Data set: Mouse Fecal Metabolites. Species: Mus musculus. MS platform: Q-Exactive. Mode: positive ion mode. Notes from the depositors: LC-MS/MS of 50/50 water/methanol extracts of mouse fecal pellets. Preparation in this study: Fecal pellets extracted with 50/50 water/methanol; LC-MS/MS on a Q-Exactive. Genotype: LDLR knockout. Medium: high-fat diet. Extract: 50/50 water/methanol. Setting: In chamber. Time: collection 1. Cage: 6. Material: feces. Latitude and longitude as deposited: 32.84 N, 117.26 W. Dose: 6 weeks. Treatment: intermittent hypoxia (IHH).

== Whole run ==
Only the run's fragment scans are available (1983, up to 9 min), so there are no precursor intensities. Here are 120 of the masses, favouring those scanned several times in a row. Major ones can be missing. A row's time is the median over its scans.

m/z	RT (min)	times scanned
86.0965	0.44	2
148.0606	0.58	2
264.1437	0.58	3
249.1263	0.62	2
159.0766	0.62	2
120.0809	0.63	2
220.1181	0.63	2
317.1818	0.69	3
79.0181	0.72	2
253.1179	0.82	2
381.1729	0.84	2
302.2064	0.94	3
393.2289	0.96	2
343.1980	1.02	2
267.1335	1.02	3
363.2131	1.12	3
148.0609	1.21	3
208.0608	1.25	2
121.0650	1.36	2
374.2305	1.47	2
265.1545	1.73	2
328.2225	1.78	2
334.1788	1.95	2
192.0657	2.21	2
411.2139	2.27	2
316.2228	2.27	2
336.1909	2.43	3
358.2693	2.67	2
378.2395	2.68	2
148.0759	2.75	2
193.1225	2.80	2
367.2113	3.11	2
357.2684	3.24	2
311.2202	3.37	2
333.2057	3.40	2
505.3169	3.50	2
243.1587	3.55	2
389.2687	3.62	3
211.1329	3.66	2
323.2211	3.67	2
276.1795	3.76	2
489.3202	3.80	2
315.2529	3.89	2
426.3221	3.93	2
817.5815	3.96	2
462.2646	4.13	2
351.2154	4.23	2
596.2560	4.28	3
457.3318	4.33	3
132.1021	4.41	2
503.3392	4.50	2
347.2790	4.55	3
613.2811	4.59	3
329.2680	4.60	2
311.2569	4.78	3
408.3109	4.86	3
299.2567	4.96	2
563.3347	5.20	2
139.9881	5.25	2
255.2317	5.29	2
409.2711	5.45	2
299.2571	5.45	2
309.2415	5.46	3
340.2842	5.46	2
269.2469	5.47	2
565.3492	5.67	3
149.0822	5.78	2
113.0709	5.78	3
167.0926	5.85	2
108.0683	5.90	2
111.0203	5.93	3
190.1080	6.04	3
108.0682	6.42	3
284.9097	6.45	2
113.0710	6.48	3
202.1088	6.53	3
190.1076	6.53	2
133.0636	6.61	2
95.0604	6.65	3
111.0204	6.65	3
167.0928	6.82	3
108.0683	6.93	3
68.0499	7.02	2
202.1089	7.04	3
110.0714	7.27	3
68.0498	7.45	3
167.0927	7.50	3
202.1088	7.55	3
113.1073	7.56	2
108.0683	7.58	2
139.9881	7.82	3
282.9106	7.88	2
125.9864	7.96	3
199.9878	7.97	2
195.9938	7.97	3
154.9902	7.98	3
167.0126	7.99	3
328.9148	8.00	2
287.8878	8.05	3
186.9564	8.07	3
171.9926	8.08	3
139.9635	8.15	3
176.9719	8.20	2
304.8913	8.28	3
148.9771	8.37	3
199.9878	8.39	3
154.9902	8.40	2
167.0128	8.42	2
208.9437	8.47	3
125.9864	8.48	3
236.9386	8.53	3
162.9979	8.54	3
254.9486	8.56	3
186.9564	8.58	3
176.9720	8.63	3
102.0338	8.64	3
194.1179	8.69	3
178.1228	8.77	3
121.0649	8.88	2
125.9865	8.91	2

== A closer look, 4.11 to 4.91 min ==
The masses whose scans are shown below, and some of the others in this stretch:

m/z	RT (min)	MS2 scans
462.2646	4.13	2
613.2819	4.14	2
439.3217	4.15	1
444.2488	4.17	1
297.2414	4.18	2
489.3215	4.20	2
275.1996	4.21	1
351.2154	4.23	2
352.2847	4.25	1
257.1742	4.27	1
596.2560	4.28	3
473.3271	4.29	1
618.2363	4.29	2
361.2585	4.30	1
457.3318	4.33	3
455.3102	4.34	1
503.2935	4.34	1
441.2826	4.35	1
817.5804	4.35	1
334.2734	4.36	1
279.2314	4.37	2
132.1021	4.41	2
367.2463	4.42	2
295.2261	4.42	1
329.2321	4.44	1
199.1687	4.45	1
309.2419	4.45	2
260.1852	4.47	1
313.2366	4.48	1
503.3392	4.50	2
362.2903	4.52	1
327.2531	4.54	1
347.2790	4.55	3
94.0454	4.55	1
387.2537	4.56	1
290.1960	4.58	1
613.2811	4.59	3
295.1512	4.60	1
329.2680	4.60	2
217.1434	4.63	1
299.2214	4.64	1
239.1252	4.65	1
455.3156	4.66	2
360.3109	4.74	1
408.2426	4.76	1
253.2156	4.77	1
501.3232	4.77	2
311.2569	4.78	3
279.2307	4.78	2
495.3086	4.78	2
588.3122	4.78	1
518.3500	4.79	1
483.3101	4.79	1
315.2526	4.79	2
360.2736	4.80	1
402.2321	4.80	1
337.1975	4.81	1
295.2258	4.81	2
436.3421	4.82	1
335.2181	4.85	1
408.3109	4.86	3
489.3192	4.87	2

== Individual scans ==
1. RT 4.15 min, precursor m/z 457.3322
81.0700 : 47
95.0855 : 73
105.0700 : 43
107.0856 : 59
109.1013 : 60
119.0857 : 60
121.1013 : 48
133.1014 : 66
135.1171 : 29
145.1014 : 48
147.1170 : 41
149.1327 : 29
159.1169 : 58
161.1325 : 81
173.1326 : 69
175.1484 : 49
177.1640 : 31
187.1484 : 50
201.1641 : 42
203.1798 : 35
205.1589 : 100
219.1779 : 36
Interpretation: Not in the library, but it fragments like 3-Hydroxy-11-ursen-28,13-olide (CC1CCC23CCC4(C)C5(C)CCC6C(C)(C)C(O)CCC6(C)C5C=CC4(OC2=O)C3C1C) offset by +1.9793 = +O -CH2. Formula C29H44O4, [M+H]+. The link is tentative.
Peak formulas, by exact mass: 81.0700 = C6H9+ | 95.0855 = C7H11+ | 105.0700 = C8H9+ | 107.0856 = C8H11+ | 109.1013 = C8H13+ | 119.0857 = C9H11+ | 133.1014 = C10H13+ | 135.1171 = C10H15+ | 145.1014 = C11H13+ | 147.1170 = C11H15+ | 149.1327 = C11H17+ | 159.1169 = C12H15+ | 161.1325 = C12H17+ | 173.1326 = C13H17+ | 175.1484 = C13H19+ | 177.1640 = C13H21+ | 187.1484 = C14H19+ | 201.1641 = C15H21+ | 203.1798 = C15H23+ | 205.1589 = C14H21O+

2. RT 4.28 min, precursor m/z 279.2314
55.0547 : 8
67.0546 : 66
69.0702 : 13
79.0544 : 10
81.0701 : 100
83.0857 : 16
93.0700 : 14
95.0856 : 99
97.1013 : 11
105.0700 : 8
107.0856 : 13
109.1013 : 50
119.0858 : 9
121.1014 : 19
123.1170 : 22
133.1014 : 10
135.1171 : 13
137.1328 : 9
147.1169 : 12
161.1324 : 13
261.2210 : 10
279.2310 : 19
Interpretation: Ion formula C18H31O2+; adduct and structure open. Estimated probability 1.00.
Peak formulas, by exact mass: 55.0547 = C4H7+ | 67.0546 = C5H7+ | 69.0702 = C5H9+ | 79.0544 = C6H7+ | 81.0701 = C6H9+ | 83.0857 = C6H11+ | 93.0700 = C7H9+ | 95.0856 = C7H11+ | 97.1013 = C7H13+ | 105.0700 = C8H9+ | 107.0856 = C8H11+ | 109.1013 = C8H13+ | 119.0858 = C9H11+ | 123.1170 = C9H15+ | 133.1014 = C10H13+ | 135.1171 = C10H15+ | 137.1328 = C10H17+ | 147.1169 = C11H15+ | 161.1324 = C12H17+ | 261.2210 = C18H29O+ (loss of H2O) | 279.2310 = precursor

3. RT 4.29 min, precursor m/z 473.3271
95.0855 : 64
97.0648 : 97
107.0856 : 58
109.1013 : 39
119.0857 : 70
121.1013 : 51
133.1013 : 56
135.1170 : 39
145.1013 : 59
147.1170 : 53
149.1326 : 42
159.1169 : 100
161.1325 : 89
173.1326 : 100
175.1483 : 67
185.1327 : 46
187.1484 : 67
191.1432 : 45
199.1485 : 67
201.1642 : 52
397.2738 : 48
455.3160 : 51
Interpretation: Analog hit: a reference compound | C=C(C)C1CCC2(C(=O)O)CCC3(C)C(CCC4C5(C)CCC(=O)C(C)(C)C5C(O)CC43C)C12 | [M+H]+ | delta +1.9793 | +O -CH2. That gives C29H44O5 ([M+H]+). The formula is firmer than the structure.
Peak formulas, by exact mass: 95.0855 = C7H11+ | 97.0648 = C6H9O+ | 107.0856 = C8H11+ | 109.1013 = C8H13+ | 119.0857 = C9H11+ | 133.1013 = C10H13+ | 135.1170 = C10H15+ | 145.1013 = C11H13+ | 147.1170 = C11H15+ | 149.1326 = C11H17+ | 159.1169 = C12H15+ | 161.1325 = C12H17+ | 173.1326 = C13H17+ | 175.1483 = C13H19+ | 185.1327 = C14H17+ | 187.1484 = C14H19+ | 191.1432 = C13H19O+ | 199.1485 = C15H19+ | 201.1642 = C15H21+ | 455.3160 = C29H43O4+ (loss of H2O)

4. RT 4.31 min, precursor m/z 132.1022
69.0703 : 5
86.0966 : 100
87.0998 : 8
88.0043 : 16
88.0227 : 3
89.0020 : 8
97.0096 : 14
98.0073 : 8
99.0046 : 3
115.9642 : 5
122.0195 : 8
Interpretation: C6H14NO2+; most likely C6H13NO2 as [M+H]+. No structure assigned. Estimated probability 0.98.
Peak formulas, by exact mass: 69.0703 = C5H9+ (loss of CH5NO2) | 86.0966 = C5H12N+ (loss of CH2O2)
Chance of each structure for C6H13NO2 [M+H]+: Leucine, CC(C)CC(N)C(=O)O, p=0.13 | Isoleucine, CCC(C)C(N)C(=O)O, p=0.06 | Norleucine, CCCCC(N)C(=O)O, p=0.04 | none of these, p=0.77

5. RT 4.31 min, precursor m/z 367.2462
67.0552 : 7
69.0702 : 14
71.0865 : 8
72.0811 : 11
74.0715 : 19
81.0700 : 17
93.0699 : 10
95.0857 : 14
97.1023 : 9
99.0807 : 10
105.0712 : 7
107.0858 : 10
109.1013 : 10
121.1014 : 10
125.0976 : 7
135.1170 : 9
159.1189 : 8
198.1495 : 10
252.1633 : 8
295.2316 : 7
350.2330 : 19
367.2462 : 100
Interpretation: Tentative composition C21H35O5+. This scan alone may not settle the call. Estimated probability 0.77.
Peak formulas, by exact mass: 67.0552 = C5H7+ | 69.0702 = C5H9+ | 71.0865 = C5H11+ | 81.0700 = C6H9+ | 93.0699 = C7H9+ | 95.0857 = C7H11+ | 97.1023 = C7H13+ | 99.0807 = C6H11O+ | 105.0712 = C8H9+ | 107.0858 = C8H11+ | 109.1013 = C8H13+ | 135.1170 = C10H15+ | 367.2462 = precursor

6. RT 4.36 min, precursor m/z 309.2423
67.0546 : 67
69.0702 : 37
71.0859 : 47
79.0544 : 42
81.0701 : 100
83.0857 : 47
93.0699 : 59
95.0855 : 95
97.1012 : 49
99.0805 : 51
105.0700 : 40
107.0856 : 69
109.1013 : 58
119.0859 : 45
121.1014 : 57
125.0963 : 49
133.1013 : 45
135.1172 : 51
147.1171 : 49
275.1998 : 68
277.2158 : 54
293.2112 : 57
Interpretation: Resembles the [M+H-H2O]+ spectrum of FA 18:2;O3 (m/z 311.2217); the precursor differs by +CH2 -O. Ion formula C19H33O3+. Treat the relationship as a lead only.
Peak formulas, by exact mass: 67.0546 = C5H7+ | 69.0702 = C5H9+ | 79.0544 = C6H7+ | 81.0701 = C6H9+ | 83.0857 = C6H11+ | 93.0699 = C7H9+ | 95.0855 = C7H11+ | 97.1012 = C7H13+ | 105.0700 = C8H9+ | 107.0856 = C8H11+ | 109.1013 = C8H13+ | 119.0859 = C9H11+ | 125.0963 = C8H13O+ | 133.1013 = C10H13+ | 135.1172 = C10H15+ | 147.1171 = C11H15+ | 275.1998 = C18H27O2+ | 293.2112 = C18H29O3+ (loss of CH4)

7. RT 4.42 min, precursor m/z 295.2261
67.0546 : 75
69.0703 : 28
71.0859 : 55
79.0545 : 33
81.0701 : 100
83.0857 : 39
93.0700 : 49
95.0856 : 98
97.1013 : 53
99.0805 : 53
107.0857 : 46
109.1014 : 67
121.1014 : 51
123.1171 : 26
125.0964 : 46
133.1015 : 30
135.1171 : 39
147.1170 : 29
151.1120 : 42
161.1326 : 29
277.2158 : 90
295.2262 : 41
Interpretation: Ion formula C18H31O3+; adduct and structure open. Estimated probability 1.00.
Peak formulas, by exact mass: 67.0546 = C5H7+ | 69.0703 = C5H9+ | 71.0859 = C5H11+ | 79.0545 = C6H7+ | 81.0701 = C6H9+ | 83.0857 = C6H11+ | 93.0700 = C7H9+ | 95.0856 = C7H11+ | 97.1013 = C7H13+ | 99.0805 = C6H11O+ | 107.0857 = C8H11+ | 109.1014 = C8H13+ | 123.1171 = C9H15+ | 125.0964 = C8H13O+ | 133.1015 = C10H13+ | 135.1171 = C10H15+ | 147.1170 = C11H15+ | 151.1120 = C10H15O+ | 161.1326 = C12H17+ | 277.2158 = C18H29O2+ (loss of H2O) | 295.2262 = precursor

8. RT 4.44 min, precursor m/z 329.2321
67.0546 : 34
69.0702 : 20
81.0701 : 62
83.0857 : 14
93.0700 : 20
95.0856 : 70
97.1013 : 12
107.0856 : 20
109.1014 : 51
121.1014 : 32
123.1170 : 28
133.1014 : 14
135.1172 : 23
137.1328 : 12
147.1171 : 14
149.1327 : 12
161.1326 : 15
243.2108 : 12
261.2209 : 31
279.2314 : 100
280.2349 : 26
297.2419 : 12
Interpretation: Ion formula C18H33O5+; adduct and structure open. Estimated probability 1.00.
Peak formulas, by exact mass: 67.0546 = C5H7+ | 69.0702 = C5H9+ | 81.0701 = C6H9+ | 83.0857 = C6H11+ | 93.0700 = C7H9+ | 95.0856 = C7H11+ | 97.1013 = C7H13+ | 107.0856 = C8H11+ | 109.1014 = C8H13+ | 123.1170 = C9H15+ | 133.1014 = C10H13+ | 135.1172 = C10H15+ | 137.1328 = C10H17+ | 147.1171 = C11H15+ | 149.1327 = C11H17+ | 161.1326 = C12H17+

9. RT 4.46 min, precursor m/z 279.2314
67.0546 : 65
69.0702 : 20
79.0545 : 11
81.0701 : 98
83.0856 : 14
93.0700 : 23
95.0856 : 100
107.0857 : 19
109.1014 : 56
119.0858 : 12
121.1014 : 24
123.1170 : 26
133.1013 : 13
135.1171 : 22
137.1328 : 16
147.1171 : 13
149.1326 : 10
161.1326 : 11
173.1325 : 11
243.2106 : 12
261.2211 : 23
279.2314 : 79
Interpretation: Ion formula C18H31O2+; adduct and structure open. Estimated probability 1.00. Class: Fatty Acyls.
Peak formulas, by exact mass: 67.0546 = C5H7+ | 69.0702 = C5H9+ | 79.0545 = C6H7+ | 81.0701 = C6H9+ | 83.0856 = C6H11+ | 93.0700 = C7H9+ | 95.0856 = C7H11+ | 107.0857 = C8H11+ | 109.1014 = C8H13+ | 119.0858 = C9H11+ | 123.1170 = C9H15+ | 133.1013 = C10H13+ | 135.1171 = C10H15+ | 137.1328 = C10H17+ | 147.1171 = C11H15+ | 149.1326 = C11H17+ | 161.1326 = C12H17+ | 243.2106 = C18H27+ (loss of 2 H2O) | 261.2211 = C18H29O+ (loss of H2O) | 279.2314 = precursor

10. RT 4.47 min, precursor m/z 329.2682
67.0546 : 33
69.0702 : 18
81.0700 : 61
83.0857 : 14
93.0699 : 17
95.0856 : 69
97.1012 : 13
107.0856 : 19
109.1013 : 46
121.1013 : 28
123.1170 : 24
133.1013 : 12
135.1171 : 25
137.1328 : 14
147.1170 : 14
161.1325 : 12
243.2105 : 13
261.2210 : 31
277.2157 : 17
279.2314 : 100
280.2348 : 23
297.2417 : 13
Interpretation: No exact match. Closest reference: FA 18:1;O methyl ester ([M+H-H2O]+ 295.2632), shifted by +34.0055 (+H2O2). Ion formula C19H37O4+. Suggests two hydroxyls across a double bond. The link is tentative.
Peak formulas, by exact mass: 67.0546 = C5H7+ | 69.0702 = C5H9+ | 81.0700 = C6H9+ | 83.0857 = C6H11+ | 93.0699 = C7H9+ | 95.0856 = C7H11+ | 97.1012 = C7H13+ | 107.0856 = C8H11+ | 109.1013 = C8H13+ | 123.1170 = C9H15+ | 133.1013 = C10H13+ | 135.1171 = C10H15+ | 137.1328 = C10H17+ | 147.1170 = C11H15+ | 161.1325 = C12H17+ | 279.2314 = C18H31O2+ | 297.2417 = C18H33O3+ (loss of CH4O)

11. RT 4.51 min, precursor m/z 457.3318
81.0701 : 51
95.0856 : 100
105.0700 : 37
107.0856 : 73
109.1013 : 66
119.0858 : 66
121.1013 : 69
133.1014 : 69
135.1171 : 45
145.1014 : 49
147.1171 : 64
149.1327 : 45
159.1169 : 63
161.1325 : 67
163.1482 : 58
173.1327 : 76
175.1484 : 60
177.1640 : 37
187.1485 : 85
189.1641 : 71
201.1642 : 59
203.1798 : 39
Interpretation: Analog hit: Platanic acid | CC(=O)C1CCC2(C(=O)O)CCC3(C)C(CCC4C5(C)CCC(O)C(C)(C)C5CCC43C)C12 | [M+H]+ | delta -2.0157 | -H2. Ion C29H45O4+, neutral C29H44O4. Reads as two fewer hydrogens (one more ring or double bond). The scaffold is a hypothesis.
Peak formulas, by exact mass: 81.0701 = C6H9+ | 95.0856 = C7H11+ | 105.0700 = C8H9+ | 107.0856 = C8H11+ | 109.1013 = C8H13+ | 119.0858 = C9H11+ | 133.1014 = C10H13+ | 135.1171 = C10H15+ | 145.1014 = C11H13+ | 147.1171 = C11H15+ | 149.1327 = C11H17+ | 159.1169 = C12H15+ | 161.1325 = C12H17+ | 163.1482 = C12H19+ | 173.1327 = C13H17+ | 175.1484 = C13H19+ | 177.1640 = C13H21+ | 187.1485 = C14H19+ | 189.1641 = C14H21+ | 201.1642 = C15H21+ | 203.1798 = C15H23+

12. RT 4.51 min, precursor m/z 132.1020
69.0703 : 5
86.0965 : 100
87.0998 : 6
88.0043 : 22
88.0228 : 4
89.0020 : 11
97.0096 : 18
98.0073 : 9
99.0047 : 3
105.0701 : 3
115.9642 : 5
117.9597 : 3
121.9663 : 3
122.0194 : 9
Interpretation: C6H14NO2+; most likely C6H13NO2 as [M+H]+. No structure assigned. Estimated probability 0.98.
Peak formulas, by exact mass: 69.0703 = C5H9+ (loss of CH5NO2) | 86.0965 = C5H12N+ (loss of CH2O2)
Chance of each structure for C6H13NO2 [M+H]+: Leucine, CC(C)CC(N)C(=O)O, p=0.13 | Isoleucine, CCC(C)C(N)C(=O)O, p=0.06 | Norleucine, CCCCC(N)C(=O)O, p=0.04 | none of these, p=0.77

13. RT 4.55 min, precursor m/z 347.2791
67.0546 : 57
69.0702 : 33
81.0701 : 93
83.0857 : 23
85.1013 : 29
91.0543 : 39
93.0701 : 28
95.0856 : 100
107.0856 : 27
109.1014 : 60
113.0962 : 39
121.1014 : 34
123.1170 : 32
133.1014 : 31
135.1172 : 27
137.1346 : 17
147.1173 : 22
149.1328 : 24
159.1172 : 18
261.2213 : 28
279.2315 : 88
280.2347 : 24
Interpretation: C19H39O5+; most likely C19H38O5 as [M+H]+. No structure assigned. Estimated probability 0.98.
Peak formulas, by exact mass: 67.0546 = C5H7+ | 69.0702 = C5H9+ | 81.0701 = C6H9+ | 83.0857 = C6H11+ | 85.1013 = C6H13+ | 91.0543 = C7H7+ | 93.0701 = C7H9+ | 95.0856 = C7H11+ | 107.0856 = C8H11+ | 109.1014 = C8H13+ | 113.0962 = C7H13O+ | 123.1170 = C9H15+ | 133.1014 = C10H13+ | 135.1172 = C10H15+ | 147.1173 = C11H15+ | 149.1328 = C11H17+ | 159.1172 = C12H15+ | 261.2213 = C18H29O+ | 279.2315 = C18H31O2+

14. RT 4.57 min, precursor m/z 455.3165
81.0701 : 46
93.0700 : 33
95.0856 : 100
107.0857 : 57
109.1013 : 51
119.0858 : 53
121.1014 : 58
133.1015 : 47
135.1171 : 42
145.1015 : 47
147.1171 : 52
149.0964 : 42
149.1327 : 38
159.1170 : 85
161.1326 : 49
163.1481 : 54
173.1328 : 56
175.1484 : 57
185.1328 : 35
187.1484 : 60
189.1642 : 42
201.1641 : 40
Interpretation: Level 3: related to the [M+H-H2O]+ ion of Asiatic Acid, CC1CCC2(C(=O)O)CCC3(C)C(=CCC4C5(C)CC(O)C(O)C(C)(CO)C5CCC43C)C2C1C, with -CH4 (-16.0313 Da). That gives C29H43O4+. Treat the relationship as a lead only.
Peak formulas, by exact mass: 81.0701 = C6H9+ | 93.0700 = C7H9+ | 95.0856 = C7H11+ | 107.0857 = C8H11+ | 109.1013 = C8H13+ | 119.0858 = C9H11+ | 133.1015 = C10H13+ | 135.1171 = C10H15+ | 145.1015 = C11H13+ | 147.1171 = C11H15+ | 149.1327 = C11H17+ | 159.1170 = C12H15+ | 161.1326 = C12H17+ | 163.1481 = C12H19+ | 173.1328 = C13H17+ | 175.1484 = C13H19+ | 185.1328 = C14H17+ | 187.1484 = C14H19+ | 189.1642 = C14H21+ | 201.1641 = C15H21+

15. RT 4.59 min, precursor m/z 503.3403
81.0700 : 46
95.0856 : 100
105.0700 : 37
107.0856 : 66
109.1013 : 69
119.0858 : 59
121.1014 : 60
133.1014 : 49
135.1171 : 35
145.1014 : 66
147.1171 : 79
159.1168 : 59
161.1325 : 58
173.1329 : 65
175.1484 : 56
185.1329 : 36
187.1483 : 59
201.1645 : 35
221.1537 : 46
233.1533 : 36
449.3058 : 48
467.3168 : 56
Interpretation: Ion formula C30H47O6+; adduct and structure open. Estimated probability 1.00.
Peak formulas, by exact mass: 81.0700 = C6H9+ | 95.0856 = C7H11+ | 105.0700 = C8H9+ | 107.0856 = C8H11+ | 109.1013 = C8H13+ | 119.0858 = C9H11+ | 133.1014 = C10H13+ | 135.1171 = C10H15+ | 145.1014 = C11H13+ | 147.1171 = C11H15+ | 159.1168 = C12H15+ | 161.1325 = C12H17+ | 173.1329 = C13H17+ | 175.1484 = C13H19+ | 185.1329 = C14H17+ | 187.1483 = C14H19+ | 201.1645 = C15H21+ | 221.1537 = C14H21O2+ | 233.1533 = C15H21O2+ | 449.3058 = C30H41O3+ (loss of 3 H2O) | 467.3168 = C30H43O4+ (loss of 2 H2O)

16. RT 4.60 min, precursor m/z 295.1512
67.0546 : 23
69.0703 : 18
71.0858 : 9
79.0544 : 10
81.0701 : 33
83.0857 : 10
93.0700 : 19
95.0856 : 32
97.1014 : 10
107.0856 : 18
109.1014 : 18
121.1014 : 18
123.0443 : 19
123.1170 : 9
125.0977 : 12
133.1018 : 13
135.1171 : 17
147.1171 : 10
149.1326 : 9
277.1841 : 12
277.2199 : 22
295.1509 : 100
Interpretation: Tentative composition C14H24NaO5+. Estimated probability 0.52.
Peak formulas, by exact mass: 67.0546 = C5H7+ | 69.0703 = C5H9+ | 71.0858 = C5H11+ | 79.0544 = C6H7+ | 81.0701 = C6H9+ | 83.0857 = C6H11+ | 93.0700 = C7H9+ | 95.0856 = C7H11+ | 97.1014 = C7H13+ | 107.0856 = C8H11+ | 109.1014 = C8H13+ | 123.0443 = C7H7O2+ | 123.1170 = C9H15+ | 133.1018 = C10H13+ | 135.1171 = C10H15+ | 147.1171 = C11H15+ | 149.1326 = C11H17+ | 295.1509 = precursor

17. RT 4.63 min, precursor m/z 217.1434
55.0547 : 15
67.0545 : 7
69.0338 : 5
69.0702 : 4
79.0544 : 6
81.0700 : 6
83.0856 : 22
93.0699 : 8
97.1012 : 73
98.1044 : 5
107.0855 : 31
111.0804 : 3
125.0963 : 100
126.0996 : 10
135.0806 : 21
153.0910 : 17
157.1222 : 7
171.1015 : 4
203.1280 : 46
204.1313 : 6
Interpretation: Likely Dimethyl azelate, COC(=O)CCCCCCCC(=O)OC (C11H20O4, [M+H]+). Estimated probability 0.71.
Peak formulas, by exact mass: 55.0547 = C4H7+ | 67.0545 = C5H7+ | 69.0338 = C4H5O+ | 69.0702 = C5H9+ | 79.0544 = C6H7+ | 81.0700 = C6H9+ | 83.0856 = C6H11+ | 93.0699 = C7H9+ | 97.1012 = C7H13+ | 107.0855 = C8H11+ | 125.0963 = C8H13O+ (loss of C3H8O3) | 135.0806 = C9H11O+ | 153.0910 = C9H13O2+ | 157.1222 = C9H17O2+ (loss of C2H4O2) | 171.1015 = C9H15O3+ (loss of C2H6O) | 203.1280 = C10H19O4+ (loss of CH2)
Chance of each structure for C11H20O4 [M+H]+: Dimethyl azelate, COC(=O)CCCCCCCC(=O)OC, p=0.71 | 10-Methoxy-10-oxodecanoic acid, COC(=O)CCCCCCCCC(=O)O, p=0.04 | none of these, p=0.25

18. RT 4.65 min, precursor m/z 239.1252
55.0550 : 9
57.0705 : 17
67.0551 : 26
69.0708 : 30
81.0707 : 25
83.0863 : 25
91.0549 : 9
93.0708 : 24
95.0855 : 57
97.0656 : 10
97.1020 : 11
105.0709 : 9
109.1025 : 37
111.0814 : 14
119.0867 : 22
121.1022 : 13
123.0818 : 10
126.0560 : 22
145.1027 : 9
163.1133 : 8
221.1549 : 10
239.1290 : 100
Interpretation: Elutes with scan 17, and together they fit one molecule, C11H20O4, as [M+H]+ there and [M+Na]+ here. Without that clue: Small ions: 111.0814 C7H11O+, 109.1025 C8H13+, 97.1020 C7H13+, 97.0656 C6H9O+, 95.0855 C7H11+, 83.0863 C6H11+, 81.0707 C6H9+, 69.0708 C5H9+, 67.0551 C5H7+, 57.0705 C4H9+, 55.0550 C4H7+.

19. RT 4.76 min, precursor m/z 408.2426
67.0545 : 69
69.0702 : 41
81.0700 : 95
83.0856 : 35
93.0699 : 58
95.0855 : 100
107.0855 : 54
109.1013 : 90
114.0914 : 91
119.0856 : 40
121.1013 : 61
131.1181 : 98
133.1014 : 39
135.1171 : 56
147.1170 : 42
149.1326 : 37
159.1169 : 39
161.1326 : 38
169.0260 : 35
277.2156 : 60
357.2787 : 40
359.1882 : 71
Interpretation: Tentative composition C19H38NO6S+. Estimated probability 0.79.
Peak formulas, by exact mass: 67.0545 = C5H7+ | 69.0702 = C5H9+ | 81.0700 = C6H9+ | 83.0856 = C6H11+ | 93.0699 = C7H9+ | 95.0855 = C7H11+ | 107.0855 = C8H11+ | 109.1013 = C8H13+ | 119.0856 = C9H11+ | 133.1014 = C10H13+ | 135.1171 = C10H15+ | 147.1170 = C11H15+ | 149.1326 = C11H17+ | 159.1169 = C12H15+ | 161.1326 = C12H17+ | 277.2156 = C18H29O2+ | 359.1882 = C18H31O5S+

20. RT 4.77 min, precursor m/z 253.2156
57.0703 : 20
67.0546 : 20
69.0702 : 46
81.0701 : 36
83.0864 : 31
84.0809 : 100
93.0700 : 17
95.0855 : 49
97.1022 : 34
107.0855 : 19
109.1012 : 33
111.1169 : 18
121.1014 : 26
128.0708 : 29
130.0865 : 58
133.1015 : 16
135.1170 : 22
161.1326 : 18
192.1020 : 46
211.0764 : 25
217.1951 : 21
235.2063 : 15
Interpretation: Mass differences fit H2O to 235.2063, 2 H2O to 217.1951. Small ions: 135.1170 C10H15+, 111.1169 C8H15+, 109.1012 C8H13+, 107.0855 C8H11+, 97.1022 C7H13+, 95.0855 C7H11+, 93.0700 C7H9+, 83.0864 C6H11+, 81.0701 C6H9+, 69.0702 C5H9+, 67.0546 C5H7+, 57.0703 C4H9+.

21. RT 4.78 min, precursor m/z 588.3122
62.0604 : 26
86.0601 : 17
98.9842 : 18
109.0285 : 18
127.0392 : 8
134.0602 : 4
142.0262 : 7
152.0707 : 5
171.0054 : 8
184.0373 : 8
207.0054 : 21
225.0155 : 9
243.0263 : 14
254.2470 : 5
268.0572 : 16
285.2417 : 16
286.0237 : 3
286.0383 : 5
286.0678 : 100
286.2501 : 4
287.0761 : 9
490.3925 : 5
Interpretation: Tentative composition C25H51NO12P+. Estimated probability 0.71.
Peak formulas, by exact mass: 62.0604 = C2H8NO+ | 86.0601 = C4H8NO+ | 98.9842 = H4O4P+ | 109.0285 = C6H5O2+ | 127.0392 = C6H7O3+ | 134.0602 = C8H8NO+ | 142.0262 = C2H9NO4P+ | 152.0707 = C8H10NO2+ | 171.0054 = C3H8O6P+ | 184.0373 = C4H11NO5P+ | 207.0054 = C6H8O6P+ | 225.0155 = C6H10O7P+ | 243.0263 = C6H12O8P+ | 254.2470 = C16H32NO+ | 268.0572 = C8H15NO7P+ | 285.2417 = C17H33O3+ | 286.0678 = C8H17NO8P+ | 287.0761 = C12H15O8+

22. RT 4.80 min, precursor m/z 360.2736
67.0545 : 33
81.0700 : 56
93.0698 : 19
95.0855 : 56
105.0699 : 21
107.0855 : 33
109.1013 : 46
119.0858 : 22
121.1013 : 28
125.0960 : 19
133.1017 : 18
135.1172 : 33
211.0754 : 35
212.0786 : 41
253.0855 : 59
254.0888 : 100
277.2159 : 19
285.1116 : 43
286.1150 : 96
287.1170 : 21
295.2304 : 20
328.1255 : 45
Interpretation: Tentative composition C19H38NO5+. Some main peaks are unassigned, so the spectrum may be mixed.

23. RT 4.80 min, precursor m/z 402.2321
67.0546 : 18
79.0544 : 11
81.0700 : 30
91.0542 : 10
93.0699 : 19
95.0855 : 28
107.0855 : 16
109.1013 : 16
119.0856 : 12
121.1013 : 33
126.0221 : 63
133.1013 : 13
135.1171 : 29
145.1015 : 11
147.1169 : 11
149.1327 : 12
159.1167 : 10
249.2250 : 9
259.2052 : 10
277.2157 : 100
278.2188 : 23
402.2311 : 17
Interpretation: Tentatively the lipid FA 18:3;O amide of taurine (C20H35NO5S, [M+H]+). Estimated probability 0.62.
Peak formulas, by exact mass: 67.0546 = C5H7+ | 79.0544 = C6H7+ | 81.0700 = C6H9+ | 91.0542 = C7H7+ | 93.0699 = C7H9+ | 95.0855 = C7H11+ | 107.0855 = C8H11+ | 109.1013 = C8H13+ | 119.0856 = C9H11+ | 126.0221 = C2H8NO3S+ | 133.1013 = C10H13+ | 135.1171 = C10H15+ | 145.1015 = C11H13+ | 147.1169 = C11H15+ | 149.1327 = C11H17+ | 159.1167 = C12H15+ | 259.2052 = C18H27O+ | 277.2157 = C18H29O2+ | 402.2311 = precursor

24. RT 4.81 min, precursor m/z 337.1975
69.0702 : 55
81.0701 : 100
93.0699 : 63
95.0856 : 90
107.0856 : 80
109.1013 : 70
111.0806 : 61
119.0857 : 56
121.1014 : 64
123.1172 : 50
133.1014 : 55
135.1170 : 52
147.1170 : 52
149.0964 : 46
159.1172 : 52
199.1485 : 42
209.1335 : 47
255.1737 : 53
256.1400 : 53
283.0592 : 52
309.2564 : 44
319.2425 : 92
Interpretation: Tentative composition C19H29O5+. This spectrum alone may not be enough to confirm it. Estimated probability 0.60.
Peak formulas, by exact mass: 69.0702 = C5H9+ | 81.0701 = C6H9+ | 93.0699 = C7H9+ | 95.0856 = C7H11+ | 107.0856 = C8H11+ | 109.1013 = C8H13+ | 111.0806 = C7H11O+ | 119.0857 = C9H11+ | 123.1172 = C9H15+ | 133.1014 = C10H13+ | 135.1170 = C10H15+ | 147.1170 = C11H15+ | 149.0964 = C10H13O+ | 159.1172 = C12H15+ | 199.1485 = C15H19+ | 209.1335 = C16H17+ | 255.1737 = C18H23O+

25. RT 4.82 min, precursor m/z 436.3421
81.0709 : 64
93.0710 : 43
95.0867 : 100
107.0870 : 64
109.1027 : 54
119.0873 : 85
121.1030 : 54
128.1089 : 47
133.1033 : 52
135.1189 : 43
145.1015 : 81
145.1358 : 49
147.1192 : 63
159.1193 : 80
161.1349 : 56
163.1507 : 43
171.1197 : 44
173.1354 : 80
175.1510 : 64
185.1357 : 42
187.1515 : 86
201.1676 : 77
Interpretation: Ion formula C26H46NO4+; adduct and structure open. This scan alone may not settle the call. Some main peaks are unassigned, so the spectrum may be mixed.

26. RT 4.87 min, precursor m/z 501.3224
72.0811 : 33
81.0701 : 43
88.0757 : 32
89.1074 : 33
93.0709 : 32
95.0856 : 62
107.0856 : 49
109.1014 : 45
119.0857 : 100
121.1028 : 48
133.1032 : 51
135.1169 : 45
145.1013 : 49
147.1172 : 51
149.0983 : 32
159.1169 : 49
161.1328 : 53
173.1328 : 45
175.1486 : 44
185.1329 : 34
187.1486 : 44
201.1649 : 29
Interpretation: Small ions: 173.1328 C13H17+, 161.1328 C12H17+, 159.1169 C12H15+, 147.1172 C11H15+, 145.1013 C11H13+, 135.1169 C10H15+, 119.0857 C9H11+, 109.1014 C8H13+, 107.0856 C8H11+, 95.0856 C7H11+, 93.0709 C7H9+, 89.1074 C4H13N2+, 88.0757 C4H10NO+, 81.0701 C6H9+, 72.0811 C4H10N+.

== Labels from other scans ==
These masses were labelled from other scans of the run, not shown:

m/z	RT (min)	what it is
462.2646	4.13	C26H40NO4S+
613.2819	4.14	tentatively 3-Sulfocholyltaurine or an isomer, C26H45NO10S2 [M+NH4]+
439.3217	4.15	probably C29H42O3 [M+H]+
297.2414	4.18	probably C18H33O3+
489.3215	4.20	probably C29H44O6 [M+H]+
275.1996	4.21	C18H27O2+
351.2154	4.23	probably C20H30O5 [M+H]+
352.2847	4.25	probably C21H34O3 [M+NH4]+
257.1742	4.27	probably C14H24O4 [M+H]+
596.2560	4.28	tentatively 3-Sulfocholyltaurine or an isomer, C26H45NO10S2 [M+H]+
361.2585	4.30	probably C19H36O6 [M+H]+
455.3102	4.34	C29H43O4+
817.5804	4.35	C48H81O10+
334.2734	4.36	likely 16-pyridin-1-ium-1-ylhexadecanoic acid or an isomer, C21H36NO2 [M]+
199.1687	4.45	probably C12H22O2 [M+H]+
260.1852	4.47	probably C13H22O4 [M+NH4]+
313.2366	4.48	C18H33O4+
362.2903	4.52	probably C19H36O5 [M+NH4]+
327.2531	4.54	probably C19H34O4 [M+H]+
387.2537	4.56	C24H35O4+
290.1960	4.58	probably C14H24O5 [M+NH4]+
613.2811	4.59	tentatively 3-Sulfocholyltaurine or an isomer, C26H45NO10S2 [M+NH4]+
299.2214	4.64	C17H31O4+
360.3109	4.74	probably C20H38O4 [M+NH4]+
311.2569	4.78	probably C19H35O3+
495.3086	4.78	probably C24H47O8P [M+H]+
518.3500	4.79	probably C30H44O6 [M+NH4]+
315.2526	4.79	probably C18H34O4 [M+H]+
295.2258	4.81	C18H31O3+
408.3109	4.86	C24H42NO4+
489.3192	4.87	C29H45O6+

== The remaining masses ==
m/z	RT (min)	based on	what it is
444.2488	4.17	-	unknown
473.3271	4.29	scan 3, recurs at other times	probably C29H44O5 [M+H]+ (perhaps background, or a peak's tail)
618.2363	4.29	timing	probably [M+Na]+ of the molecule that gives 596.2560 (tentatively 3-Sulfocholyltaurine or an isomer)
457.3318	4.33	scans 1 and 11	probably C29H44O4 [M+H]+
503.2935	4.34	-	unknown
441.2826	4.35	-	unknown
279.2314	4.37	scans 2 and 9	C18H31O2+
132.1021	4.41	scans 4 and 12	probably C6H13NO2 [M+H]+
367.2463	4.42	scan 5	tentatively C21H35O5+
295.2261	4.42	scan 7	C18H31O3+
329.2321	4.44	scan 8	C18H33O5+
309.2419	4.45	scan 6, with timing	probably [M+H-2H2O]+ of the molecule that gives 362.2903 (C19H36O5)
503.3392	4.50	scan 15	C30H47O6+
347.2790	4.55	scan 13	probably C19H38O5 [M+H]+
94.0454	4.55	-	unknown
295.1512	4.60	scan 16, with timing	probably [M+Na]+ of the molecule that gives 290.1960 (C14H24O5)
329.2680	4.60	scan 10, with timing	probably [M+H-H2O]+ of the molecule that gives 347.2790 (C19H38O5)
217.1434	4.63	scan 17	likely Dimethyl azelate, C11H20O4 [M+H]+
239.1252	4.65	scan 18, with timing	probably [M+Na]+ of the molecule that gives 217.1434 (likely Dimethyl azelate)
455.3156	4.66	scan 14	C29H43O4+
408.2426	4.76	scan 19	tentatively C19H38NO6S+
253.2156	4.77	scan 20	unknown
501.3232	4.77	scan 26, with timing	probably [M+H]+ of the molecule that gives 518.3500 (C30H44O6)
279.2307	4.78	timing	probably [M+H-2H2O]+ of the molecule that gives 315.2526 (C18H34O4)
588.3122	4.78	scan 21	tentatively C25H51NO12P+
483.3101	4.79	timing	probably [M+H-H2O]+ of the molecule that gives 518.3500 (C30H44O6)
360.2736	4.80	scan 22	tentatively C19H38NO5+ (the spectrum may be mixed)
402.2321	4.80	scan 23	tentatively FA 18:3;O amide of taurine, C20H35NO5S [M+H]+
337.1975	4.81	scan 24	tentatively C19H29O5+
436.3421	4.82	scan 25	probably C26H46NO4+ (the spectrum may be mixed)
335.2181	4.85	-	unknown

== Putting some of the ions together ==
- At 4.28 min, 2 masses probably come from one molecule, tentatively 3-Sulfocholyltaurine or an isomer (C26H45NO10S2): 596.2560 [M+H]+ and 618.2363 [M+Na]+.
- At 4.52 min, 2 masses probably come from one molecule, C19H36O5: 362.2903 [M+NH4]+ and 309.2419 [M+H-2H2O]+.
- At 4.55 min, 2 masses probably come from one molecule, C19H38O5: 347.2790 [M+H]+ and 329.2680 [M+H-H2O]+.
- At 4.58 min, 2 masses probably come from one molecule, C14H24O5: 290.1960 [M+NH4]+ and 295.1512 [M+Na]+.
- At 4.63 min, 2 masses probably come from one molecule, likely Dimethyl azelate (C11H20O4): 217.1434 [M+H]+ and 239.1252 [M+Na]+.
- At 4.79 min, 3 masses probably come from one molecule, C30H44O6: 518.3500 [M+NH4]+, 501.3232 [M+H]+ and 483.3101 [M+H-H2O]+.
- At 4.79 min, 2 masses probably come from one molecule, C18H34O4: 315.2526 [M+H]+ and 279.2307 [M+H-2H2O]+.